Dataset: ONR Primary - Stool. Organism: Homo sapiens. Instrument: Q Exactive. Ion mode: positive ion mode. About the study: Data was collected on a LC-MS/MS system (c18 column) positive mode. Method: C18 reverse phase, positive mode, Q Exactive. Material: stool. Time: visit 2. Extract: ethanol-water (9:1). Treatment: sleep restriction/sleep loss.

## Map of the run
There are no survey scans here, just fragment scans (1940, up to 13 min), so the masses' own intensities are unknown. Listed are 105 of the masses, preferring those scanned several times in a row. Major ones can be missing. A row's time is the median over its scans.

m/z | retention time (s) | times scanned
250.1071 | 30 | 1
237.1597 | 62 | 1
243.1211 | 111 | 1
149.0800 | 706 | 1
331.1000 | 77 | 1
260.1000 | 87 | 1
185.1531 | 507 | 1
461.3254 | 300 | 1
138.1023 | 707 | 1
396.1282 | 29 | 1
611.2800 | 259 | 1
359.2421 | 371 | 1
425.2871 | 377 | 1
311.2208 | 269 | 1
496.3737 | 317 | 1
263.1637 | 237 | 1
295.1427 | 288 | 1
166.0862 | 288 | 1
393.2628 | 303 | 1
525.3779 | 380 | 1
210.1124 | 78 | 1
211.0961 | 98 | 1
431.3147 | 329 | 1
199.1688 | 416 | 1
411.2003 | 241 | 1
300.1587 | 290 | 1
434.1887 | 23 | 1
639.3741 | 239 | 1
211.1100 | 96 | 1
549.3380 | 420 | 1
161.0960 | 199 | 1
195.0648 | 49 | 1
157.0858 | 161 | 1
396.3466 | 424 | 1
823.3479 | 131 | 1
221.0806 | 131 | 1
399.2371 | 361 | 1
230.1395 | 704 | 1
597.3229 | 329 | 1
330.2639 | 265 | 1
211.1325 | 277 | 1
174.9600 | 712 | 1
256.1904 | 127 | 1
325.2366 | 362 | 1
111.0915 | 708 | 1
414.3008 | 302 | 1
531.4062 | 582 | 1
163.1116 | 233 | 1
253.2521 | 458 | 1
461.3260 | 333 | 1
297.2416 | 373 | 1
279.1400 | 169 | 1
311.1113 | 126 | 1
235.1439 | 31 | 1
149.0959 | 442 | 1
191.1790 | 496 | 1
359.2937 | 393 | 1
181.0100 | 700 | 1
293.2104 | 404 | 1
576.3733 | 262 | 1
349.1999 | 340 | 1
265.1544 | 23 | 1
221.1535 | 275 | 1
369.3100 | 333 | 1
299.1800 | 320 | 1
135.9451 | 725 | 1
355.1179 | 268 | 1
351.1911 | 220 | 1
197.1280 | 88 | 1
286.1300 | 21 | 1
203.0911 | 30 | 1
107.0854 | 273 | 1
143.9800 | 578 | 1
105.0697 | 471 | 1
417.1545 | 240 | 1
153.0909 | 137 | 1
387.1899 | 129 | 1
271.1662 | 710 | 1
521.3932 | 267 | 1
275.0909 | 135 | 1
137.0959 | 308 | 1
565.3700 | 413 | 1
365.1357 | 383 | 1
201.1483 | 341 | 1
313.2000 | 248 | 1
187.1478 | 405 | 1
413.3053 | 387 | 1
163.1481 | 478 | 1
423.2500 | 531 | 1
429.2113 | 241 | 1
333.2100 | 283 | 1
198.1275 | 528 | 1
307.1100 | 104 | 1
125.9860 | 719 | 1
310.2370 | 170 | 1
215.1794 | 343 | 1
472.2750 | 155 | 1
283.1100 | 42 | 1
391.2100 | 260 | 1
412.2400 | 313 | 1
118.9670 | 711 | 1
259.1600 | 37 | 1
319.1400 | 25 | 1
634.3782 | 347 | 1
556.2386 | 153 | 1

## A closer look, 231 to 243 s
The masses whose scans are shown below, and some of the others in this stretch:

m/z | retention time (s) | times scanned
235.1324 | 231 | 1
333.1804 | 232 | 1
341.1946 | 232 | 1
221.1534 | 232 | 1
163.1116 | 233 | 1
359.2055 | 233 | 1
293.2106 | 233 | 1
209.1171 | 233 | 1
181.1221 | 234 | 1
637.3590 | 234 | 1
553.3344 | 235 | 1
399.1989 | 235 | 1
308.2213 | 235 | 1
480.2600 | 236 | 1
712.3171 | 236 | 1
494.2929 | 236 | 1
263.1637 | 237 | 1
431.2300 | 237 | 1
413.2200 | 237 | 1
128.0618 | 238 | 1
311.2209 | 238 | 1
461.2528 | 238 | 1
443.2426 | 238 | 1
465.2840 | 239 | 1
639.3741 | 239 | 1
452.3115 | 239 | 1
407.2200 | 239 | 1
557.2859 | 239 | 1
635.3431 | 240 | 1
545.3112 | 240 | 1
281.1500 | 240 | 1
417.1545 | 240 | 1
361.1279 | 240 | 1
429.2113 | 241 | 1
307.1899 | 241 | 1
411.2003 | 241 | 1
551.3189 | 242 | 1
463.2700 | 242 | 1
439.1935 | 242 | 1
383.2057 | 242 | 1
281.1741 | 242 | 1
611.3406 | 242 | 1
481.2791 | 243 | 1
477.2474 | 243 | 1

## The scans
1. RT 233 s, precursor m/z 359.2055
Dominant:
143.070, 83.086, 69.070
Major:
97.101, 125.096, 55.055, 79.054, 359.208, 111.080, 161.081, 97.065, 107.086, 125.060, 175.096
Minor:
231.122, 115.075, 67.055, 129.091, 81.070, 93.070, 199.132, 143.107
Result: Best ion formula, uncertain: C18H31O7+. This scan alone may not settle the call.
Peaks:
  55.055 C4H7+
  67.055 C5H7+
  69.070 C5H9+
  79.054 C6H7+
  81.070 C6H9+
  83.086 C6H11+
  93.070 C7H9+
  97.065 C6H9O+
  97.101 C7H13+
  107.086 C8H11+
  111.080 C7H11O+
  115.075 C6H11O2+
  125.060 C7H9O2+
  125.096 C8H13O+
  129.091 C7H13O2+
  143.070 C7H11O3+
  143.107 C8H15O2+
  161.081 C7H13O4+
  175.096 C8H15O4+
  199.132 C11H19O3+
  231.122 C11H19O5+
  359.208 C18H31O7+ precursor

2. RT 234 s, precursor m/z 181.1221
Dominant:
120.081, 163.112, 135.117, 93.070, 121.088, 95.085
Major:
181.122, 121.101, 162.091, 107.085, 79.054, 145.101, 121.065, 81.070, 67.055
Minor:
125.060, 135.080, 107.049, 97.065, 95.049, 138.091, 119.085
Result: Mass differences fit H2O to 163.112, 2 H2O to 145.101, CH2O2 to 135.117, C4H8 to 125.060. Small ions: 163.112 C11H15O+, 138.091 C8H12NO+, 135.117 C10H15+, 135.080 C9H11O+, 125.060 C7H9O2+, 121.065 C8H9O+, 120.081 C8H10N+, 119.085 C9H11+, 107.085 C8H11+, 107.049 C7H7O+, 97.065 C6H9O+, 95.085 C7H11+, 95.049 C6H7O+, 93.070 C7H9+, 81.070 C6H9+, 79.054 C6H7+, 67.055 C5H7+. Possible markers: 120.081 (phenylalanine immonium).

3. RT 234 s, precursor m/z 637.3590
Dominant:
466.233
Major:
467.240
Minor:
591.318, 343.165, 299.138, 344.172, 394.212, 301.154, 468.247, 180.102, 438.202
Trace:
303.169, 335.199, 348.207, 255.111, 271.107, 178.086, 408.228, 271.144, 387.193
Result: Best ion formula, uncertain: C35H49N4O7+.
Peaks:
  180.102 C10H14NO2+
  299.138 C17H19N2O3+
  301.154 C17H21N2O3+
  343.165 C19H23N2O4+
  344.172 C19H24N2O4+•
  348.207 C22H26N3O+
  394.212 C23H28N3O3+
  438.202 C24H28N3O5+
  466.233 C26H32N3O5+
  591.318 C33H43N4O6+

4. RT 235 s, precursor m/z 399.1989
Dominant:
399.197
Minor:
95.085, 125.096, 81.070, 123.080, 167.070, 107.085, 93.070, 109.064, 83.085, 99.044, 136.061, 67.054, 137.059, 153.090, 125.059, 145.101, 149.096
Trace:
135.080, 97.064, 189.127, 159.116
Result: Small ions: 149.096 C10H13O+, 145.101 C11H13+, 136.061 C5H6N5+, 125.096 C8H13O+, 109.064 C7H9O+, 107.085 C8H11+, 99.044 C5H7O2+, 95.085 C7H11+, 93.070 C7H9+, 83.085 C6H11+, 81.070 C6H9+, 67.054 C5H7+. Possible markers: 136.061 (protonated adenine). Candidate ion formulas, none certain: C24H31O3S+ 0.11. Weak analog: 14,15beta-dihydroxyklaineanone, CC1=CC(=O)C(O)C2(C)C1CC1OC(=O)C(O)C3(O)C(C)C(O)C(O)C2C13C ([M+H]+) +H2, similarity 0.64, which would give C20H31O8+.

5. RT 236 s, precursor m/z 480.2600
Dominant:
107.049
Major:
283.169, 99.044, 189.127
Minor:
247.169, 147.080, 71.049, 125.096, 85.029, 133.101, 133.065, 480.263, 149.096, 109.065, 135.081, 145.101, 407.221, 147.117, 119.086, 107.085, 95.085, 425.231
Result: Likely OCC1OC(OC(CCCCc2ccc(O)cc2)CCc2ccc(O)cc2)C(O)C(O)C1O or a close isomer (C25H34O8, [M+NH4]+). Class: Diarylheptanoids.
Peaks:
  71.049 C4H7O+
  85.029 C4H5O2+
  95.085 C7H11+
  99.044 C5H7O2+
  107.049 C7H7O+
  107.085 C8H11+
  109.065 C7H9O+
  119.086 C9H11+
  125.096 C8H13O+
  133.065 C9H9O+
  133.101 C10H13+
  135.081 C9H11O+
  145.101 C11H13+
  147.080 C10H11O+
  147.117 C11H15+
  149.096 C10H13O+
  189.127 C13H17O+
  247.169 C16H23O2+
  283.169 C19H23O2+
  480.263 C25H38NO8+ precursor

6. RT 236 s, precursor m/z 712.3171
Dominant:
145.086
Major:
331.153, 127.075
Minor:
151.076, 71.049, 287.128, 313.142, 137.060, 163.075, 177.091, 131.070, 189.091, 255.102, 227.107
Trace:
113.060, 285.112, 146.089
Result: Best ion formula, uncertain: C34H50NO15+.
Peaks:
  71.049 C4H7O+
  113.060 C6H9O2+
  127.075 C7H11O2+
  131.070 C6H11O3+
  137.060 C8H9O2+
  145.086 C7H13O3+
  151.076 C9H11O2+
  163.075 C10H11O2+
  177.091 C11H13O2+
  189.091 C12H13O2+
  227.107 C15H15O2+
  255.102 C16H15O3+
  285.112 C17H17O4+
  287.128 C17H19O4+
  313.142 C19H21O4+
  331.153 C19H23O5+

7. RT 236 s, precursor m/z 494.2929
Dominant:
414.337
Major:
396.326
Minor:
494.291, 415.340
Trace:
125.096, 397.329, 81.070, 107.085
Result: Ion C27H44NO5S+, likely [M+H]+ of C27H43NO5S; structure open.
Peaks:
  396.326 C27H42NO+
  414.337 C27H44NO2+
  494.291 C27H44NO5S+ precursor

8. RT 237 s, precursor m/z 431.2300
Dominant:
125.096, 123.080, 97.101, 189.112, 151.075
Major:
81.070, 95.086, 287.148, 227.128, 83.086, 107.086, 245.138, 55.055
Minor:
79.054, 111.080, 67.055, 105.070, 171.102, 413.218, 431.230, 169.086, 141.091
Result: Small ions: 171.102 C9H15O3+, 141.091 C8H13O2+, 125.096 C8H13O+, 123.080 C8H11O+, 111.080 C7H11O+, 107.086 C8H11+, 105.070 C8H9+, 97.101 C7H13+, 95.086 C7H11+, 83.086 C6H11+, 81.070 C6H9+, 79.054 C6H7+, 67.055 C5H7+, 55.055 C4H7+. Candidate ion formulas, none certain: C25H32N2NaO3+ 0.17.

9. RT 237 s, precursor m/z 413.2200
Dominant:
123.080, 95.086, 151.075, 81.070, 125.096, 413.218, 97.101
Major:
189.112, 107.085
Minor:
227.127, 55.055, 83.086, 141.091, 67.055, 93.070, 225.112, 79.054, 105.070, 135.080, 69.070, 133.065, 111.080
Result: Small ions: 141.091 C8H13O2+, 135.080 C9H11O+, 125.096 C8H13O+, 123.080 C8H11O+, 111.080 C7H11O+, 107.085 C8H11+, 105.070 C8H9+, 97.101 C7H13+, 95.086 C7H11+, 93.070 C7H9+, 83.086 C6H11+, 81.070 C6H9+, 79.054 C6H7+, 69.070 C5H9+, 67.055 C5H7+, 55.055 C4H7+. Candidate ion formulas, none certain: C18H39O6P2+ 0.22; C18H37O8S+ 0.15.

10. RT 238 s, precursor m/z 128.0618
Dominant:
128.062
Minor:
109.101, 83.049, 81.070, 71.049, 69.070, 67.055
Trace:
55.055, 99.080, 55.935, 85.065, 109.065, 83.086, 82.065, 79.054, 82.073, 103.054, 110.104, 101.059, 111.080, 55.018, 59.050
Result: Small ions: 67.055 C5H7+.

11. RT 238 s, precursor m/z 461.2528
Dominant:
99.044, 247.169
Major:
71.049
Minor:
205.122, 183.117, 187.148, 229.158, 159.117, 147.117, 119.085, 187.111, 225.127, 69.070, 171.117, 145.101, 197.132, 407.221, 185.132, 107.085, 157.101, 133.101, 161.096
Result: Ion C26H37O7+, likely [M+H]+ of C26H36O7; structure open.
Peaks:
  69.070 C5H9+
  71.049 C4H7O+
  99.044 C5H7O2+
  107.085 C8H11+
  119.085 C9H11+
  133.101 C10H13+
  145.101 C11H13+
  147.117 C11H15+
  157.101 C12H13+
  159.117 C12H15+
  161.096 C11H13O+
  171.117 C13H15+
  183.117 C14H15+
  185.132 C14H17+
  187.111 C13H15O+
  187.148 C14H19+
  197.132 C15H17+
  205.122 C13H17O2+
  225.127 C16H17O+
  229.158 C16H21O+
  247.169 C16H23O2+
  407.221 C26H31O4+

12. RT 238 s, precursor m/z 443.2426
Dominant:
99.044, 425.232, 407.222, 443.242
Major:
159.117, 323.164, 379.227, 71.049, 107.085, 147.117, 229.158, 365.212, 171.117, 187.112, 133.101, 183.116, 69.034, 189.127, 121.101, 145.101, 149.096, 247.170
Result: The ion is C26H35O6+.
Peaks:
  69.034 C4H5O+
  71.049 C4H7O+
  99.044 C5H7O2+
  107.085 C8H11+
  133.101 C10H13+
  145.101 C11H13+
  147.117 C11H15+
  149.096 C10H13O+
  159.117 C12H15+
  171.117 C13H15+
  183.116 C14H15+
  187.112 C13H15O+
  189.127 C13H17O+
  229.158 C16H21O+
  247.170 C16H23O2+
  323.164 C21H23O3+
  365.212 C24H29O3+
  379.227 C25H31O3+
  407.222 C26H31O4+
  425.232 C26H33O5+
  443.242 C26H35O6+ precursor

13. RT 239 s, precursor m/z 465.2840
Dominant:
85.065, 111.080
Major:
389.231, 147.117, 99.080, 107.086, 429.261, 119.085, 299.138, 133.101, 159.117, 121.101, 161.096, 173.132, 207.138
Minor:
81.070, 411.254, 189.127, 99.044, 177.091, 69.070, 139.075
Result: The ion is C26H41O7+.
Peaks:
  69.070 C5H9+
  81.070 C6H9+
  85.065 C5H9O+
  99.044 C5H7O2+
  99.080 C6H11O+
  107.086 C8H11+
  111.080 C7H11O+
  119.085 C9H11+
  133.101 C10H13+
  139.075 C8H11O2+
  147.117 C11H15+
  159.117 C12H15+
  161.096 C11H13O+
  173.132 C13H17+
  177.091 C11H13O2+
  189.127 C13H17O+
  207.138 C13H19O2+
  389.231 C23H33O5+
  411.254 C26H35O4+

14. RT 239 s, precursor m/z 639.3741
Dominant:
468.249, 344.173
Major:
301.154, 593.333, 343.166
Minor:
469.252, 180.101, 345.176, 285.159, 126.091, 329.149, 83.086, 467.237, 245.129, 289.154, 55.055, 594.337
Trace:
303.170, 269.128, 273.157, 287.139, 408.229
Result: Best ion formula, uncertain: C35H51N4O7+. Class: Tetrapyrroles and derivatives.
Peaks:
  55.055 C4H7+
  83.086 C6H11+
  126.091 C7H12NO+
  180.101 C10H14NO2+
  245.129 C14H17N2O2+
  285.159 C17H21N2O2+
  289.154 C16H21N2O3+
  301.154 C17H21N2O3+
  329.149 C18H21N2O4+
  343.166 C19H23N2O4+
  344.173 C19H24N2O4+•
  468.249 C26H34N3O5+
  593.333 C33H45N4O6+

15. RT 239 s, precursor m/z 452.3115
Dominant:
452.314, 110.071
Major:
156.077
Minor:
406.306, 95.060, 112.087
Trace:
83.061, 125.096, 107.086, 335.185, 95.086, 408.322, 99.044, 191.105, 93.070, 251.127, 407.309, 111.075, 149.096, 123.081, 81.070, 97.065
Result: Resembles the [M+H]+ spectrum of C16:0 N-Acyl Histidine (CCCCCCCCCCCCCCCC(=O)NC(Cc1c[nH]cn1)C(=O)O, m/z 394.3064); the precursor differs by +C2H2O2. Formula C24H41N3O5, [M+H]+. Treat the relationship as a lead only.
Peaks:
  81.070 C6H9+
  83.061 C4H7N2+
  93.070 C7H9+
  95.060 C5H7N2+
  95.086 C7H11+
  99.044 C5H7O2+
  107.086 C8H11+
  110.071 C5H8N3+
  123.081 C8H11O+
  125.096 C8H13O+
  149.096 C10H13O+
  156.077 C6H10N3O2+
  406.306 C23H40N3O3+
  452.314 C24H42N3O5+ precursor

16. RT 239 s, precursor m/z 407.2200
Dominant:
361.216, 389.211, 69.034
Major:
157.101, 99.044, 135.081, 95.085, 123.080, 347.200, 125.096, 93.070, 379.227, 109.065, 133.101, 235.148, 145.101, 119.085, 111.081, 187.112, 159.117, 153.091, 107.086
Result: Mass differences fit H2O to 389.211, CO to 379.227, C2H4O2 to 347.200. Candidate ion formulas, none certain: C26H31O4+ 0.72; C18H35N2O6S+ 0.11. If C26H31O4+: assigned product ions: 389.211 C26H29O3+, 379.227 C25H31O3+, 361.216 C25H29O2+, 347.200 C24H27O2+, 235.148 C18H19+, 187.112 C13H15O+, 159.117 C12H15+, 157.101 C12H13+, 153.091 C9H13O2+, 145.101 C11H13+, 135.081 C9H11O+, 133.101 C10H13+, 125.096 C8H13O+, 123.080 C8H11O+, 119.085 C9H11+, 111.081 C7H11O+, 109.065 C7H9O+, 107.086 C8H11+, 99.044 C5H7O2+, 95.085 C7H11+, 93.070 C7H9+, 69.034 C4H5O+.

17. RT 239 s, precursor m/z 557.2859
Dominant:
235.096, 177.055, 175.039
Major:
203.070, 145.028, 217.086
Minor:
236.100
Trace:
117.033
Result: The ion is C30H41N2O8+. Class: Cinnamic acids and derivatives.
Peaks:
  145.028 C9H5O2+
  175.039 C10H7O3+
  177.055 C10H9O3+
  203.070 C12H11O3+
  217.086 C13H13O3+
  235.096 C13H15O4+

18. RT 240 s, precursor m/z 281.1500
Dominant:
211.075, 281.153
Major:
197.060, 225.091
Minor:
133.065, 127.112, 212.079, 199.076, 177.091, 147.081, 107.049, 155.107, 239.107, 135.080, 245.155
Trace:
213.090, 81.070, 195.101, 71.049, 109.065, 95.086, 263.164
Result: Small ions: 155.107 C9H15O2+, 135.080 C9H11O+, 127.112 C8H15O+, 107.049 C7H7O+.

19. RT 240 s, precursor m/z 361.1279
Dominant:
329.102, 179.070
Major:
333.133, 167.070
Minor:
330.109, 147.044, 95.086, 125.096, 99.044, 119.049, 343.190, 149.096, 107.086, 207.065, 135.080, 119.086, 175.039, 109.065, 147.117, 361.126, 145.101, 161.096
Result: Ion C19H21O7+, likely [M+H]+ of C19H20O7; structure open.
Peaks:
  95.086 C7H11+
  99.044 C5H7O2+
  107.086 C8H11+
  109.065 C7H9O+
  119.049 C8H7O+
  119.086 C9H11+
  125.096 C8H13O+
  135.080 C9H11O+
  145.101 C11H13+
  147.044 C9H7O2+
  147.117 C11H15+
  149.096 C10H13O+
  161.096 C11H13O+
  167.070 C9H11O3+
  175.039 C10H7O3+
  179.070 C10H11O3+
  207.065 C11H11O4+
  329.102 C18H17O6+
  330.109 C18H18O6+•
  333.133 C18H21O6+
  361.126 C19H21O7+ precursor

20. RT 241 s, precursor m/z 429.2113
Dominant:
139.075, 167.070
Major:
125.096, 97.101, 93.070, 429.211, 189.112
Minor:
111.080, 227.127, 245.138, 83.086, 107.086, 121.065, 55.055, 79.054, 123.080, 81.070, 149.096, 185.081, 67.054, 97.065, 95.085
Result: The ion is C21H33O9+.
Peaks:
  55.055 C4H7+
  67.054 C5H7+
  79.054 C6H7+
  81.070 C6H9+
  83.086 C6H11+
  93.070 C7H9+
  95.085 C7H11+
  97.065 C6H9O+
  97.101 C7H13+
  107.086 C8H11+
  111.080 C7H11O+
  121.065 C8H9O+
  123.080 C8H11O+
  125.096 C8H13O+
  139.075 C8H11O2+
  149.096 C10H13O+
  167.070 C9H11O3+
  185.081 C9H13O4+
  189.112 C9H17O4+
  227.127 C12H19O4+
  245.138 C12H21O5+
  429.211 C21H33O9+ precursor

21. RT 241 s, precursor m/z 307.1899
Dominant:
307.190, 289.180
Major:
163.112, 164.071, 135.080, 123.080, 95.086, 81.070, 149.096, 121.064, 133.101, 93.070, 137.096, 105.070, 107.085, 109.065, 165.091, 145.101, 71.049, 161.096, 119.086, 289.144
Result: The ion is C18H27O4+.
Peaks:
  71.049 C4H7O+
  81.070 C6H9+
  93.070 C7H9+
  95.086 C7H11+
  105.070 C8H9+
  107.085 C8H11+
  109.065 C7H9O+
  119.086 C9H11+
  121.064 C8H9O+
  123.080 C8H11O+
  133.101 C10H13+
  135.080 C9H11O+
  137.096 C9H13O+
  145.101 C11H13+
  149.096 C10H13O+
  161.096 C11H13O+
  163.112 C11H15O+
  165.091 C10H13O2+
  289.180 C18H25O3+
  307.190 C18H27O4+ precursor

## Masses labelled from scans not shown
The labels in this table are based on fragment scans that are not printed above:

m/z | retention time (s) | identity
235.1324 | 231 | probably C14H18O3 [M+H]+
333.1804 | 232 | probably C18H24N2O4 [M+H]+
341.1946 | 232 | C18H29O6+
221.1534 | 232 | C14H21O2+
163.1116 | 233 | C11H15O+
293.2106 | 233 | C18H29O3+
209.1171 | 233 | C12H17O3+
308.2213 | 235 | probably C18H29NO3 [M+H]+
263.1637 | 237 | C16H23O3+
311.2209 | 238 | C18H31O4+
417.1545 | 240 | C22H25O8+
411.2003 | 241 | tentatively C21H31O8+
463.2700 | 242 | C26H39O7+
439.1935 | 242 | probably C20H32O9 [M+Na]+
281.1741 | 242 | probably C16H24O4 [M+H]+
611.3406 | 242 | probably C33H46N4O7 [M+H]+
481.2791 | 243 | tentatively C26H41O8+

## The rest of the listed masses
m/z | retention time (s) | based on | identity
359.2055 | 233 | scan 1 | tentatively C18H31O7+
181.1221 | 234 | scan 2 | no label
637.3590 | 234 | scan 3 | tentatively C35H49N4O7+
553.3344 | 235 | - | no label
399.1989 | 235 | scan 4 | no label
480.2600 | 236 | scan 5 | likely OCC1OC(OC(CCCCc2ccc(O)cc2)CCc2ccc(O)cc2)C(O)C(O)C1O or an isomer, C25H34O8 [M+NH4]+
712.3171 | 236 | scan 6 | tentatively C34H50NO15+
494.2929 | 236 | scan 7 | probably C27H43NO5S [M+H]+
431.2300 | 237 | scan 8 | no label
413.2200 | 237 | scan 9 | no label
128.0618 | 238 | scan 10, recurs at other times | no label (perhaps background, or a peak's tail)
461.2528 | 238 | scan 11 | probably C26H36O7 [M+H]+
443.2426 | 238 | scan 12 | C26H35O6+
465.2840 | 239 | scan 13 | C26H41O7+
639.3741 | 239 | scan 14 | tentatively C35H51N4O7+
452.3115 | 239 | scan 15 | probably C24H41N3O5 [M+H]+
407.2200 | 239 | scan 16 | no label
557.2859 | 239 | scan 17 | C30H41N2O8+
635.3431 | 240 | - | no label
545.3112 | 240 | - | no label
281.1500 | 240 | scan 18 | no label
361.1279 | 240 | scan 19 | probably C19H20O7 [M+H]+
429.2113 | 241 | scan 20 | C21H33O9+
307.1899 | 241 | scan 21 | C18H27O4+
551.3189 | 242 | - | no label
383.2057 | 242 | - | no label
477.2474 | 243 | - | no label